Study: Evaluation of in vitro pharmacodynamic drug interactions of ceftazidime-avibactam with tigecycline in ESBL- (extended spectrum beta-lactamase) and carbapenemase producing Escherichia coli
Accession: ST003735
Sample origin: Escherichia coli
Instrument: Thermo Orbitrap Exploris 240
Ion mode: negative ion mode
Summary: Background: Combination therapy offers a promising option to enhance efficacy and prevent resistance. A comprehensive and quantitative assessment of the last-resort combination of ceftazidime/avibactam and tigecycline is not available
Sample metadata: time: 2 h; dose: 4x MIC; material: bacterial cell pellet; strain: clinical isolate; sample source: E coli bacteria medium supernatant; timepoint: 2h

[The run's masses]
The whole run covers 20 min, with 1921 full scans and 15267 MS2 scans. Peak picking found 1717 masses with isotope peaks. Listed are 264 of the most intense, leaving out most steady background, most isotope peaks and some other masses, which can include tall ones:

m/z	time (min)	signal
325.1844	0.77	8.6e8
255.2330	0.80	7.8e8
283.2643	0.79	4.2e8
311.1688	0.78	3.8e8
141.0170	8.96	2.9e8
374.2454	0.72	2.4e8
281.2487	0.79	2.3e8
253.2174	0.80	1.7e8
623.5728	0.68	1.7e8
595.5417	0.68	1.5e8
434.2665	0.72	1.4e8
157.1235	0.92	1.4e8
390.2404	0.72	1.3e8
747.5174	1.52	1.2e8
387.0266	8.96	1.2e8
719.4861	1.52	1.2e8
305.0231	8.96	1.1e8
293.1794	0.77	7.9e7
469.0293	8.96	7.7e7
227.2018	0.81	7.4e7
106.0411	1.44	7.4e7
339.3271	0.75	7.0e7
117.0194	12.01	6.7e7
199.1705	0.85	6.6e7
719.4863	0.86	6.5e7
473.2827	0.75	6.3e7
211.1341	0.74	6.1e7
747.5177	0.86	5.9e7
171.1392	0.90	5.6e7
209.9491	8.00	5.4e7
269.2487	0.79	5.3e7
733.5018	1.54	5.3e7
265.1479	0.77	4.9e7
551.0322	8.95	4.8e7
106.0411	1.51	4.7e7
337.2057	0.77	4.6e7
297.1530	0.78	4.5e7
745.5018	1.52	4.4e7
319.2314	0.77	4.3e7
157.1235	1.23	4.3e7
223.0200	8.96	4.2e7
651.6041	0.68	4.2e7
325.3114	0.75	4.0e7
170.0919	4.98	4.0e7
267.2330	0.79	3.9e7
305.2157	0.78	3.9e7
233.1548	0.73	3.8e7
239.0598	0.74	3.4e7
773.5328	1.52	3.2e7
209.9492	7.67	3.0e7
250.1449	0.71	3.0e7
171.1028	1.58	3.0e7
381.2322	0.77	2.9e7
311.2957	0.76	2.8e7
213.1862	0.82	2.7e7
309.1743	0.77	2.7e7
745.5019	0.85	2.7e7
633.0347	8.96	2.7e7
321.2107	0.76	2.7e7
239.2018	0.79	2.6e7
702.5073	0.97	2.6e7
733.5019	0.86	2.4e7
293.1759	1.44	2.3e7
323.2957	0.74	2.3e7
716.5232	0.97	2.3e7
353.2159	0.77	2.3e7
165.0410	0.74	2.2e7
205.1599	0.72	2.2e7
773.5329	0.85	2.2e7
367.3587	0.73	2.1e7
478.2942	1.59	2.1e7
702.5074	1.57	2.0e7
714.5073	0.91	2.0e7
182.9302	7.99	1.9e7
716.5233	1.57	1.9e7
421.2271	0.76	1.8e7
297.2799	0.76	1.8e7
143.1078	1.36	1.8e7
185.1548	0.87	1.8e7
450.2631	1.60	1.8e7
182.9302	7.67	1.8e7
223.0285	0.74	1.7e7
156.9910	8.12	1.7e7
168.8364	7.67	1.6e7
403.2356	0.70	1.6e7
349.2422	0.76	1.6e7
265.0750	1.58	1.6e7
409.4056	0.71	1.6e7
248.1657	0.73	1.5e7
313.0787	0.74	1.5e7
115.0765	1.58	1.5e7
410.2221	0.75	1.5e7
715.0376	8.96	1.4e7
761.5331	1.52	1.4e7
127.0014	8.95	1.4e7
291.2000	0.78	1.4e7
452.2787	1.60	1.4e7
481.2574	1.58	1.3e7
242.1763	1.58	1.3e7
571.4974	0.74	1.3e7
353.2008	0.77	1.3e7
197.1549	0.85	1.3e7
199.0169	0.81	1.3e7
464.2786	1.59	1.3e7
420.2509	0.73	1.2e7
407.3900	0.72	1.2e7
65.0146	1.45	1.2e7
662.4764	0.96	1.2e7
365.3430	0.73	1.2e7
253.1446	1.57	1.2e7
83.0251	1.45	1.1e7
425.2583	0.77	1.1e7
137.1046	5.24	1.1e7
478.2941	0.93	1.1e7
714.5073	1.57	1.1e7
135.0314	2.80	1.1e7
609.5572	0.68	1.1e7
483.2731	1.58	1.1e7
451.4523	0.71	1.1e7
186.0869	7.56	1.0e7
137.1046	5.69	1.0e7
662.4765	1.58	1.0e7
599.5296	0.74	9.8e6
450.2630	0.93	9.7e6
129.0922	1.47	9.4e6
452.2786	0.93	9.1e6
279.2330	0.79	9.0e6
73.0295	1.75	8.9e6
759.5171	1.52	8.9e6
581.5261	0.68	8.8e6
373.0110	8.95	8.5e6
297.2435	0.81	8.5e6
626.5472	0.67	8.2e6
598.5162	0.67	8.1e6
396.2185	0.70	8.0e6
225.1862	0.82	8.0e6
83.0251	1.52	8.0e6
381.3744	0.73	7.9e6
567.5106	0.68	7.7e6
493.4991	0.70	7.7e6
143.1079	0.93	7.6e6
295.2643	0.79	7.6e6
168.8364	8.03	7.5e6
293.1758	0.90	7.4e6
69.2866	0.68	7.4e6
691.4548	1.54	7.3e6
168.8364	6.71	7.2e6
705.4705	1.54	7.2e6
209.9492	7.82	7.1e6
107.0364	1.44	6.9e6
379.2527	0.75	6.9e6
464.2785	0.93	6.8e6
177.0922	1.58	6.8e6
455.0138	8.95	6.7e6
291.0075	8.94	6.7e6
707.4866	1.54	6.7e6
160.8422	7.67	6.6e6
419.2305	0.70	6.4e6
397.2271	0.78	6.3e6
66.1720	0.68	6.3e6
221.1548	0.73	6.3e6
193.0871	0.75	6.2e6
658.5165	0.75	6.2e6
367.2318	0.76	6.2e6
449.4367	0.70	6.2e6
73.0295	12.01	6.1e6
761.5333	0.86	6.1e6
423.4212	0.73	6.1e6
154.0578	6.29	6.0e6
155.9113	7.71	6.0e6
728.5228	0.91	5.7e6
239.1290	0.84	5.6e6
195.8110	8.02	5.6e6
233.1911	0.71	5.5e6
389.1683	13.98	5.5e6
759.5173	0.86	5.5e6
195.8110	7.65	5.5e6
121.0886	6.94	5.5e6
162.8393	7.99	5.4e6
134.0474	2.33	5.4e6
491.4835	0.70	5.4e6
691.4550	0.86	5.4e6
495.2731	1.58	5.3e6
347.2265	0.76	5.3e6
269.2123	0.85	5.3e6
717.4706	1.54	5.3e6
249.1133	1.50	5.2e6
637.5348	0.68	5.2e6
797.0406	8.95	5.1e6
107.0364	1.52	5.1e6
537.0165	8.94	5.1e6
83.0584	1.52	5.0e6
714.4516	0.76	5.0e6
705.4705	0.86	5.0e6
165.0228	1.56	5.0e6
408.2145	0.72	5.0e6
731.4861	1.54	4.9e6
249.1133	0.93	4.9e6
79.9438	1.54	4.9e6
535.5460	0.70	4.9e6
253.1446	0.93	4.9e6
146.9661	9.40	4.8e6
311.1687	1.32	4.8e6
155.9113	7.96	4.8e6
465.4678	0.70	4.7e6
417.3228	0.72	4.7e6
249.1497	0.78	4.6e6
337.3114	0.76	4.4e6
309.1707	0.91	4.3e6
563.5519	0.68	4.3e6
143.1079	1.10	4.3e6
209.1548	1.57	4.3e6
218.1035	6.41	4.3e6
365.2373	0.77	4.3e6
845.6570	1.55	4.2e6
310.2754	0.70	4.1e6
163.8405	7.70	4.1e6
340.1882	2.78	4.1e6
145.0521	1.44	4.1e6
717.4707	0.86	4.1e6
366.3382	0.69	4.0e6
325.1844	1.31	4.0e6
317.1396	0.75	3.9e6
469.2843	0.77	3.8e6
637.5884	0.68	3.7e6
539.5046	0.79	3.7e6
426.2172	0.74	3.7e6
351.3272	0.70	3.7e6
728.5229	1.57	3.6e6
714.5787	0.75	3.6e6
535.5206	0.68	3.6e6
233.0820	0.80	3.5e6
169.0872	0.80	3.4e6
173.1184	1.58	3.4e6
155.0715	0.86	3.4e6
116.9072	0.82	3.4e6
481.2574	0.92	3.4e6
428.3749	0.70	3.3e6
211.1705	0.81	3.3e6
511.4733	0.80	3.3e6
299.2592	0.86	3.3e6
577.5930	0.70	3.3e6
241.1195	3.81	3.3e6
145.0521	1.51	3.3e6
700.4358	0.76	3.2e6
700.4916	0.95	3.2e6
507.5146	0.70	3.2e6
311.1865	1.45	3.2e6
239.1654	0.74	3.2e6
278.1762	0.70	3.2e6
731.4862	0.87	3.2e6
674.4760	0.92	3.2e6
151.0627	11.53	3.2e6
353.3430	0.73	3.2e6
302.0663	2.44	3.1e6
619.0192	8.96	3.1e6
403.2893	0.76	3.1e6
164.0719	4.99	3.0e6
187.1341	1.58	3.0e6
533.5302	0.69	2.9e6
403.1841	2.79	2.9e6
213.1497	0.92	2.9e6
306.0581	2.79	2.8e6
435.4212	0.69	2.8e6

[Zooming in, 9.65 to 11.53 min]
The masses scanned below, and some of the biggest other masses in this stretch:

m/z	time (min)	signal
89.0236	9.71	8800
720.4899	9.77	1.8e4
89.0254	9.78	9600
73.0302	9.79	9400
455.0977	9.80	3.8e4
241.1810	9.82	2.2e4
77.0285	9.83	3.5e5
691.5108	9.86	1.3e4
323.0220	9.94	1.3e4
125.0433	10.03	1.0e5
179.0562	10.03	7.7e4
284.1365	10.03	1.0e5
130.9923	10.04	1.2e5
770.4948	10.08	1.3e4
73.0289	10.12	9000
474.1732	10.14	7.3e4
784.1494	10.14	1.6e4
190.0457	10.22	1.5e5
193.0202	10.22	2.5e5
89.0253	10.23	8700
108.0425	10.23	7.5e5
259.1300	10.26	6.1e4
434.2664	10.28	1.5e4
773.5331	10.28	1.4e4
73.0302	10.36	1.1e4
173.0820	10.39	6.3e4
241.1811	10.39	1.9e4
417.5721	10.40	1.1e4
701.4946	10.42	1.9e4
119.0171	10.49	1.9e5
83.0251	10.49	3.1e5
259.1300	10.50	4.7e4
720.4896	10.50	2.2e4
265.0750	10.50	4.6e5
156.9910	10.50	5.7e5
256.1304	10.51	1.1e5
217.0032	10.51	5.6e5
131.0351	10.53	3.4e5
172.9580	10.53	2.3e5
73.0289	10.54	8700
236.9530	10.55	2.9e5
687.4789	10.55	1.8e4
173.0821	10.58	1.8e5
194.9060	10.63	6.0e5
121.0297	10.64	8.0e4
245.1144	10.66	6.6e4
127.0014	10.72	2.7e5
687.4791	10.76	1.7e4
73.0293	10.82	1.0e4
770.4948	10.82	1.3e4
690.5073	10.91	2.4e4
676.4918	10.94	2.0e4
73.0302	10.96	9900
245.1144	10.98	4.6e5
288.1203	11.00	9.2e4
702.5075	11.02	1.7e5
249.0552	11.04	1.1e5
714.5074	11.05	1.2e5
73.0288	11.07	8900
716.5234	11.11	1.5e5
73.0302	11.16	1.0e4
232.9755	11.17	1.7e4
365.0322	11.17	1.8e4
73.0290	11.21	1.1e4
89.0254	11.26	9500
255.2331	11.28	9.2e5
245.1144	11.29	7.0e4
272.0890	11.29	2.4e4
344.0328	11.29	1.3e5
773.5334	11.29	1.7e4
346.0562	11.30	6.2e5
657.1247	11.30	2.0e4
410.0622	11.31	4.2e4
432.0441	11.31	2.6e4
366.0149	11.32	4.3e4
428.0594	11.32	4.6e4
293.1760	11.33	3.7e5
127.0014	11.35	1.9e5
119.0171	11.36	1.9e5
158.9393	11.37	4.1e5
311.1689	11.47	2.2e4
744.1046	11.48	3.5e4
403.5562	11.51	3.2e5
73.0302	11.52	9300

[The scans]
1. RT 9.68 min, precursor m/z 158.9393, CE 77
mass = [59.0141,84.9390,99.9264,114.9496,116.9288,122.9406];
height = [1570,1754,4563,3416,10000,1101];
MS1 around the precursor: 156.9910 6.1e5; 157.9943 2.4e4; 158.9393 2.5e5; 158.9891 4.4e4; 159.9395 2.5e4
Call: Likely inorganic or metal-containing ion.

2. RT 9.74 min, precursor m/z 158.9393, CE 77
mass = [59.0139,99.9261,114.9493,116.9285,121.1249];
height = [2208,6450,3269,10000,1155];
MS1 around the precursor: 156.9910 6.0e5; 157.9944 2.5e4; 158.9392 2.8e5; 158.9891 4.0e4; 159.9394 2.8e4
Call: Likely inorganic or metal-containing ion.

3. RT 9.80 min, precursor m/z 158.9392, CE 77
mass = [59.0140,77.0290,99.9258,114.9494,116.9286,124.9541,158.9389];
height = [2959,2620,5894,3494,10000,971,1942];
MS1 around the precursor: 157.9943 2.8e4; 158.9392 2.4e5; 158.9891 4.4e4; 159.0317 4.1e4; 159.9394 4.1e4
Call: Likely inorganic or metal-containing ion.

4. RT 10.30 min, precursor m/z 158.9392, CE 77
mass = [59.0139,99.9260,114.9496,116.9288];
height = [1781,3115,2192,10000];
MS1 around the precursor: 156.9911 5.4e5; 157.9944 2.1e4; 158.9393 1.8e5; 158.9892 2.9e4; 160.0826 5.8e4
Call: Likely inorganic or metal-containing ion.

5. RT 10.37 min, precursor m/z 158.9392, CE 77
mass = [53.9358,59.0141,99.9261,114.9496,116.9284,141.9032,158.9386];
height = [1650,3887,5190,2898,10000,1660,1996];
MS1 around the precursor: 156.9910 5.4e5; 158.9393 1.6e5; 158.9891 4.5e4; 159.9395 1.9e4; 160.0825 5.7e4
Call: Likely inorganic or metal-containing ion.

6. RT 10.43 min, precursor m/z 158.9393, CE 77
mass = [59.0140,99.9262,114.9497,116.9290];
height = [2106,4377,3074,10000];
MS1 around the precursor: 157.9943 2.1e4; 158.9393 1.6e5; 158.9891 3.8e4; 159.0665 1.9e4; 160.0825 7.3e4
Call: Likely inorganic or metal-containing ion.

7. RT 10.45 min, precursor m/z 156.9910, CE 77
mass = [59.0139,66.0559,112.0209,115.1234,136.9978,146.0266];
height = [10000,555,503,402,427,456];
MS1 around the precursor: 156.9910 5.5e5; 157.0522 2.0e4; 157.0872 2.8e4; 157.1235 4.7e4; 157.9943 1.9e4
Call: Mass differences fit H3PO4 to 59.0139.

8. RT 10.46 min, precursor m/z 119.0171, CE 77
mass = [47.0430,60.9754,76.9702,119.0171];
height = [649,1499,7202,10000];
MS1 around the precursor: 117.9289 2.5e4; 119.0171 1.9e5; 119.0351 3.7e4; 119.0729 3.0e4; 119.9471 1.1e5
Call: C4H7O2S-; most likely C4H8O2S as [M-H]-. No structure assigned.
Peak formulas, by exact mass: 119.0171 precursor | 76.9702 CHO2S- (C3H6 lost) | 60.9754 CHOS- (C3H6O lost)
Structure candidates for C4H8O2S [M-H]-, most likely first: 0.10 Allyl methyl sulfone, C=CCS(C)(=O)=O | 0.90 not listed

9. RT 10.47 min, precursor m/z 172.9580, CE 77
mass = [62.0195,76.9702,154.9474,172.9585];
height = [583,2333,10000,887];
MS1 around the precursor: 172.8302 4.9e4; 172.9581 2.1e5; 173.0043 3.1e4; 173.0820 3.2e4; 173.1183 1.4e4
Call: Tentative composition C2H5O5S2-. This scan alone may not settle the call.
Peak formulas, by exact mass: 172.9585 precursor | 154.9474 C2H3O4S2- (H2O lost) | 76.9702 CHO2S- (CH4O3S lost)

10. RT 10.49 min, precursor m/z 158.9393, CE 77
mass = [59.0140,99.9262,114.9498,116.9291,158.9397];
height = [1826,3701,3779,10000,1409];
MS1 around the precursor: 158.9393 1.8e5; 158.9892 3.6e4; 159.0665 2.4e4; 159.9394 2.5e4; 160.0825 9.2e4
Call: Likely inorganic or metal-containing ion.

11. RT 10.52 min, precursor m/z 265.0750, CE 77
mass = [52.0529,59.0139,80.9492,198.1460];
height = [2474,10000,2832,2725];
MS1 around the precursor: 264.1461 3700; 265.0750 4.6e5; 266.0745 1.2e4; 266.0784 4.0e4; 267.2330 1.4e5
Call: Tentative composition C10H17O6S-.
Peak formulas, by exact mass: 59.0139 C2H3O2-

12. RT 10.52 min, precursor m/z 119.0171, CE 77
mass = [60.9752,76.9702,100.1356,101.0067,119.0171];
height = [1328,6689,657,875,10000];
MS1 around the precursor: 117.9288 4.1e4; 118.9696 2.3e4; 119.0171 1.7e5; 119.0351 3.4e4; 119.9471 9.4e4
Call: Tentative composition C4H7O2S-.
Peak formulas, by exact mass: 119.0171 precursor | 101.0067 C4H5OS- (H2O lost) | 76.9702 CHO2S- (C3H6 lost) | 60.9752 CHOS- (C3H6O lost)

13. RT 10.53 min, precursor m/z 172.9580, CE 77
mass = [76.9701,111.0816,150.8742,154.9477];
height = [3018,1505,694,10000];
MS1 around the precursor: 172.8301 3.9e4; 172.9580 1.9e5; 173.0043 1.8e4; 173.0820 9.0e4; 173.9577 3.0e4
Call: Likely inorganic or metal-containing ion.

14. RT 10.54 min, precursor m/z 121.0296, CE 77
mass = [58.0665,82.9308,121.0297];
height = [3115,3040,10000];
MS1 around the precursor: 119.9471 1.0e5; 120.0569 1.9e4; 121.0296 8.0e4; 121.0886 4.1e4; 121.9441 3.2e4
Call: Tentative composition C7H5O2-. May be an in-source fragment.

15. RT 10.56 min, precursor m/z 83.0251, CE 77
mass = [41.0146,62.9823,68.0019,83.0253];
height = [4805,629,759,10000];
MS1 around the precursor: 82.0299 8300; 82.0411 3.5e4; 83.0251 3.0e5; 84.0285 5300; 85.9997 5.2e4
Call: C3H3N2O-; most likely C3H4N2O as [M-H]-. No structure assigned.
Peak formulas, by exact mass: 83.0253 precursor | 68.0019 C2N2O-•

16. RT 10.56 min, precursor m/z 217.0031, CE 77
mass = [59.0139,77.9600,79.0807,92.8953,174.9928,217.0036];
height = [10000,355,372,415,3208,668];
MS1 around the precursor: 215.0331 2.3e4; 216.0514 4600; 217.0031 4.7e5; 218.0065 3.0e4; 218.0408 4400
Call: Candidate ion formulas, none certain: C4H11O6P2- 0.45; C5H5N4O4S- 0.09. Mass differences fit C2H2O to 174.9928.

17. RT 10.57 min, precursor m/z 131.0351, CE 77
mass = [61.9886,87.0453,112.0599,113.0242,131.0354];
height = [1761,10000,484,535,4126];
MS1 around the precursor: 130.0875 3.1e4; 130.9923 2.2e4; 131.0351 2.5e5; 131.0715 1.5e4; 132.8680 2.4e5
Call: Composition C5H7O4-; not identified further. Class: Fatty Acyls.
Peak formulas, by exact mass: 131.0354 precursor | 113.0242 C5H5O3- (H2O lost) | 87.0453 C4H7O2- (CO2 lost)

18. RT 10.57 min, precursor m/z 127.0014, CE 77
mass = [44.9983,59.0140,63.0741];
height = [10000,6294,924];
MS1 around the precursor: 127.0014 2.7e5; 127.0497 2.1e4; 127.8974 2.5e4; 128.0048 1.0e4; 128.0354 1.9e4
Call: Probably not a sample metabolite as such: salt cluster ion, C3H4O4Na-.

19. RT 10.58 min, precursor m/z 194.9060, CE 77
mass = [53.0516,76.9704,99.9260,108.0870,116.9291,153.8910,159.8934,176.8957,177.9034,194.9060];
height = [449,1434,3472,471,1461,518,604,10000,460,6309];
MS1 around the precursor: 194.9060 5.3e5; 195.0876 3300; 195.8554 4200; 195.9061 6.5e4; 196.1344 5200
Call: Likely inorganic or metal-containing ion.

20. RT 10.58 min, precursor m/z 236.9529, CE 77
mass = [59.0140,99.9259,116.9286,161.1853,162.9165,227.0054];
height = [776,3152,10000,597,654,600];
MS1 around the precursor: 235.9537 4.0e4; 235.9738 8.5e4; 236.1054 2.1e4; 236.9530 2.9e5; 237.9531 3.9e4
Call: Likely metal adduct ion.

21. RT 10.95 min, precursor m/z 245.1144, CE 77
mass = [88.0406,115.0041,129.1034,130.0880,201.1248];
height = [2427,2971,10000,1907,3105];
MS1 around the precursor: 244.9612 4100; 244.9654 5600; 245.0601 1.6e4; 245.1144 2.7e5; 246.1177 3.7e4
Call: Composition C10H17N2O5-; not identified further.
Peak formulas, by exact mass: 201.1248 C9H17N2O3- (CO2 lost) | 130.0880 C6H12NO2- | 129.1034 C6H13N2O- | 115.0041 C4H3O4- | 88.0406 C3H6NO2-

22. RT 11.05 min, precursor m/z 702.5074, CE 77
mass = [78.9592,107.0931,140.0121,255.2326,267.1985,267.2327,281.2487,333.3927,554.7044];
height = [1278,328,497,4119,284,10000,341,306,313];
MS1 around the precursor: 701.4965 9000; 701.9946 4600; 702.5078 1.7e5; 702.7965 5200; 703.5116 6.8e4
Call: The fragments point to phosphatidylethanolamine: PE 16:0_17:1, C38H74NO8P, [M-H]-. Double-bond positions are not determined.
Peak formulas, by exact mass: 267.2327 C17H31O2- | 255.2326 C16H31O2- | 140.0121 C2H7NO4P- | 78.9592 O3P-

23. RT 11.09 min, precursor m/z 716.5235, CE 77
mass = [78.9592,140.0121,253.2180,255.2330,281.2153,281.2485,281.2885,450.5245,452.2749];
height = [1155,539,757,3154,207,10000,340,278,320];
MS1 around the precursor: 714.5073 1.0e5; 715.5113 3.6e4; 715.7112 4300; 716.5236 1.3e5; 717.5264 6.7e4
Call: phosphatidylethanolamine; PE 16:0_18:1; C39H76NO8P; [M-H]-.
Peak formulas, by exact mass: 281.2485 C18H33O2- | 255.2330 C16H31O2- | 253.2180 C16H29O2- | 140.0121 C2H7NO4P- | 78.9592 O3P-

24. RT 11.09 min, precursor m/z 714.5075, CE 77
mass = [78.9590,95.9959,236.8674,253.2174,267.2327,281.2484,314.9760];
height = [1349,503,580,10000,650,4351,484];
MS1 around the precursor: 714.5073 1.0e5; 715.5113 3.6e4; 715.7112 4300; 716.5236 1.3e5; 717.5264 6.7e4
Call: C39H73NO8P-; most likely C39H74NO8P as [M-H]-. No structure assigned.
Peak formulas, by exact mass: 281.2484 C18H33O2- | 267.2327 C17H31O2- | 253.2174 C16H29O2- | 78.9590 O3P-

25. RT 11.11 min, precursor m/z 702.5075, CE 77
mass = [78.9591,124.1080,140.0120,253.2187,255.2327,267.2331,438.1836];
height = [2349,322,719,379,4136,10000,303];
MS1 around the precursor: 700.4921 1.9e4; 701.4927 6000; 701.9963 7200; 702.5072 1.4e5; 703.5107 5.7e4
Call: Fragments are those of a phosphatidylethanolamine. Mass fits PE 16:0_17:1, C38H74NO8P, as [M-H]-.
Peak formulas, by exact mass: 267.2331 C17H31O2- | 255.2327 C16H31O2- | 140.0120 C2H7NO4P- | 78.9591 O3P-

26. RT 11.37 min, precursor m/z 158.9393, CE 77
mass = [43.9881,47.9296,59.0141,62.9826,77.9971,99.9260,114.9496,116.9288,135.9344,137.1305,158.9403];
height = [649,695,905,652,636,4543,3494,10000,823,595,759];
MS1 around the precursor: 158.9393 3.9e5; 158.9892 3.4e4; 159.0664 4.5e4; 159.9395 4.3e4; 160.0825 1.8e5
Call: Likely inorganic or metal-containing ion.

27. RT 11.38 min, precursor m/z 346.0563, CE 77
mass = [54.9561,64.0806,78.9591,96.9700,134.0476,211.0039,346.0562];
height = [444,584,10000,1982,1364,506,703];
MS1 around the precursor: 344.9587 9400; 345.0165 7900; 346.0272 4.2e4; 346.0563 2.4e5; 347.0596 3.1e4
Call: Likely adenosine 5'-monophosphate, Nc1ncnc2c1ncn2C1OC(COP(=O)(O)O)C(O)C1O (C10H14N5O7P, [M-H]-). Class: Purine nucleotides.
Peak formulas, by exact mass: 346.0562 precursor | 134.0476 C5H4N5- deprotonated adenine | 96.9700 H2O4P- dihydrogen phosphate | 78.9591 O3P- metaphosphate
Structure candidates for C10H14N5O7P [M-H]-, most likely first: 0.85 adenosine 5'-monophosphate, Nc1ncnc2c1ncn2C1OC(COP(=O)(O)O)C(O)C1O | 0.15 not listed

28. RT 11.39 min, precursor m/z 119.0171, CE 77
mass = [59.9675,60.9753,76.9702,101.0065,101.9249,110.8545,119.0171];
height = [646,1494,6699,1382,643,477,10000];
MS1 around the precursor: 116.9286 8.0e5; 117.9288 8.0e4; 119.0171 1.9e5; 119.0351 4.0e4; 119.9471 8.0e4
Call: Tentative composition C4H7O2S-.
Peak formulas, by exact mass: 119.0171 precursor | 101.0065 C4H5OS- (H2O lost) | 76.9702 CHO2S- (C3H6 lost) | 60.9753 CHOS- (C3H6O lost)

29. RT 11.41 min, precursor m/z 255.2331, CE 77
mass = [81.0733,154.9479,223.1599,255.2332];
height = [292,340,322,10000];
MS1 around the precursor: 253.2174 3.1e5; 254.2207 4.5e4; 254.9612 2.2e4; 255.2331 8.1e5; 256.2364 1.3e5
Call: Composition C16H31O2-; not identified further. May be an in-source fragment.

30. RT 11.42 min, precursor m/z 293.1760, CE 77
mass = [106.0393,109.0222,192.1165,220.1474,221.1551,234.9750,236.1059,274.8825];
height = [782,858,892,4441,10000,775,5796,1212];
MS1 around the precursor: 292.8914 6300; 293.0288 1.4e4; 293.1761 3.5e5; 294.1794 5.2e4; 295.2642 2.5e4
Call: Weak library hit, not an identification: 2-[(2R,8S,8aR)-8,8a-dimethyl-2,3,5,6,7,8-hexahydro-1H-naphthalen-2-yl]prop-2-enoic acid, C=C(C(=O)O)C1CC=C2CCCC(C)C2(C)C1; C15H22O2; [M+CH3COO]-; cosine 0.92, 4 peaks. Candidate ion formulas, none certain: C17H25O4- 0.88.

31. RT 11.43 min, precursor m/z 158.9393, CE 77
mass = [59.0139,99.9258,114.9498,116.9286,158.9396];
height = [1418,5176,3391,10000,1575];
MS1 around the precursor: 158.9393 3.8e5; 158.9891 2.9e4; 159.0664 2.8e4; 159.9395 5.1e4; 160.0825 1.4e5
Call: Likely inorganic or metal-containing ion.

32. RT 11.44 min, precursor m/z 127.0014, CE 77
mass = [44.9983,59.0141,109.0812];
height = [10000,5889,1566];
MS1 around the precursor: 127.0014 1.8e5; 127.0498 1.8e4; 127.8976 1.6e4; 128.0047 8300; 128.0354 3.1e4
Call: Probably not a sample metabolite as such: salt cluster ion, C3H4O4Na-.

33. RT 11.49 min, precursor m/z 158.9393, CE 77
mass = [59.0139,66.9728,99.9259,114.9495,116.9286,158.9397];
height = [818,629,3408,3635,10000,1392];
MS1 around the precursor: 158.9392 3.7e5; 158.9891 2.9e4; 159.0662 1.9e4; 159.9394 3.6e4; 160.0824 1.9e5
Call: Likely inorganic or metal-containing ion.

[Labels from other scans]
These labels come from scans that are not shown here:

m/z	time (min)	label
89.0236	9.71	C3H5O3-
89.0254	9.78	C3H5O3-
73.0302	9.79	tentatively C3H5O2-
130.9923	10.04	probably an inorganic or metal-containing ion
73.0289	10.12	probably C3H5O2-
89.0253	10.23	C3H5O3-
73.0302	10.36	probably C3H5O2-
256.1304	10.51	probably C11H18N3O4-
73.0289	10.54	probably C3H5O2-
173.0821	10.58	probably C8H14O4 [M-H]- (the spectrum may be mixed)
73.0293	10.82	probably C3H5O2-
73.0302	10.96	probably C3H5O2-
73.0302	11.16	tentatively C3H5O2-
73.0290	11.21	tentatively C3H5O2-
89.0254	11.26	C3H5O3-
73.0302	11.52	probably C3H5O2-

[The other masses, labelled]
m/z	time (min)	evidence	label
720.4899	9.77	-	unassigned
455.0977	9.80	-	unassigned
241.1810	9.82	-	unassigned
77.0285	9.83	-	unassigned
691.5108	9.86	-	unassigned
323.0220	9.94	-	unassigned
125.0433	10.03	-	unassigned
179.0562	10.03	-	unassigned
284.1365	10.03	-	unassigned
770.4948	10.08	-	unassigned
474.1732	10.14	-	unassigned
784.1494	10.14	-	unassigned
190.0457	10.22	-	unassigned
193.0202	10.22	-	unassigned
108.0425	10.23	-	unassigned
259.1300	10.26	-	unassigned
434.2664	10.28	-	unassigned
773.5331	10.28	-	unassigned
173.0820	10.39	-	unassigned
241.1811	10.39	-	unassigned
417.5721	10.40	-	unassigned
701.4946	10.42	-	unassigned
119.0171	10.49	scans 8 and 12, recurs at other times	probably C4H8O2S [M-H]- (perhaps background, or a peak's tail)
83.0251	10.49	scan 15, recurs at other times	probably C3H4N2O [M-H]- (perhaps background, or a peak's tail)
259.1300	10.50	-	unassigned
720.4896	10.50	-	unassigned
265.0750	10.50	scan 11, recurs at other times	tentatively C10H17O6S- (perhaps background, or a peak's tail)
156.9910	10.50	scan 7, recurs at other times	unassigned (perhaps background, or a peak's tail)
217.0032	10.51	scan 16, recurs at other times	unassigned (perhaps background, or a peak's tail)
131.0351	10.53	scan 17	C5H7O4-
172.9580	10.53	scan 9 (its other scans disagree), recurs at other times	tentatively C2H5O5S2- (perhaps background, or a peak's tail)
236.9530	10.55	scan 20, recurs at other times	probably a metal adduct ion (perhaps background, or a peak's tail)
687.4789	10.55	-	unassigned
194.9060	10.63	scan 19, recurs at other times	probably an inorganic or metal-containing ion (perhaps background, or a peak's tail)
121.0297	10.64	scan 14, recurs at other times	tentatively C7H5O2- (perhaps background, or a peak's tail)
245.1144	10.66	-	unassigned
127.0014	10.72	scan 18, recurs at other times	probably a salt cluster ion (perhaps background, or a peak's tail)
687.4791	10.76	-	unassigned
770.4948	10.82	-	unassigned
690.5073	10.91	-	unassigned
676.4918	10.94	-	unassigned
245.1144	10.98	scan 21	C10H17N2O5-
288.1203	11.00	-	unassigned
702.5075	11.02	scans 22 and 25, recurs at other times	PE 16:0_17:1, C38H74NO8P [M-H]- (perhaps background, or a peak's tail)
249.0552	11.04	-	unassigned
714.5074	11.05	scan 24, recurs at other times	probably C39H74NO8P [M-H]- (perhaps background, or a peak's tail)
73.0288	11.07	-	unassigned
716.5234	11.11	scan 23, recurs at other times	PE 16:0_18:1, C39H76NO8P [M-H]- (perhaps background, or a peak's tail)
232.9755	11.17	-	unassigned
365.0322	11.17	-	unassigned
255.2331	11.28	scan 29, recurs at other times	probably C16H31O2- (perhaps background, or a peak's tail)
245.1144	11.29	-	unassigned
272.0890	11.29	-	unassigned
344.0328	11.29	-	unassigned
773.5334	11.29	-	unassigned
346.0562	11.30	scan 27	likely adenosine 5'-monophosphate, C10H14N5O7P [M-H]-
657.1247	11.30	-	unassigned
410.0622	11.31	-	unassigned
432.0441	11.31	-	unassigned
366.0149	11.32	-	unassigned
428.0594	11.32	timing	probably [M-H+CH3COONa]- of the molecule that gives 346.0562 (likely adenosine 5'-monophosphate)
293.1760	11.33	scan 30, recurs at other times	unassigned (perhaps background, or a peak's tail)
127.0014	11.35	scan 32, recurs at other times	probably a salt cluster ion (perhaps background, or a peak's tail)
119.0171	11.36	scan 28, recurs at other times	tentatively C4H7O2S- (perhaps background, or a peak's tail)
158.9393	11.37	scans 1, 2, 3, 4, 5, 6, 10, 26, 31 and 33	probably an inorganic or metal-containing ion
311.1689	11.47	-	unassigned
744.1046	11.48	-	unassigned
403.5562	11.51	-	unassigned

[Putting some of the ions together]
- At 11.30 min, 2 masses probably come from one molecule, likely adenosine 5'-monophosphate (C10H14N5O7P): 346.0562 [M-H]- and 428.0594 [M-H+CH3COONa]-.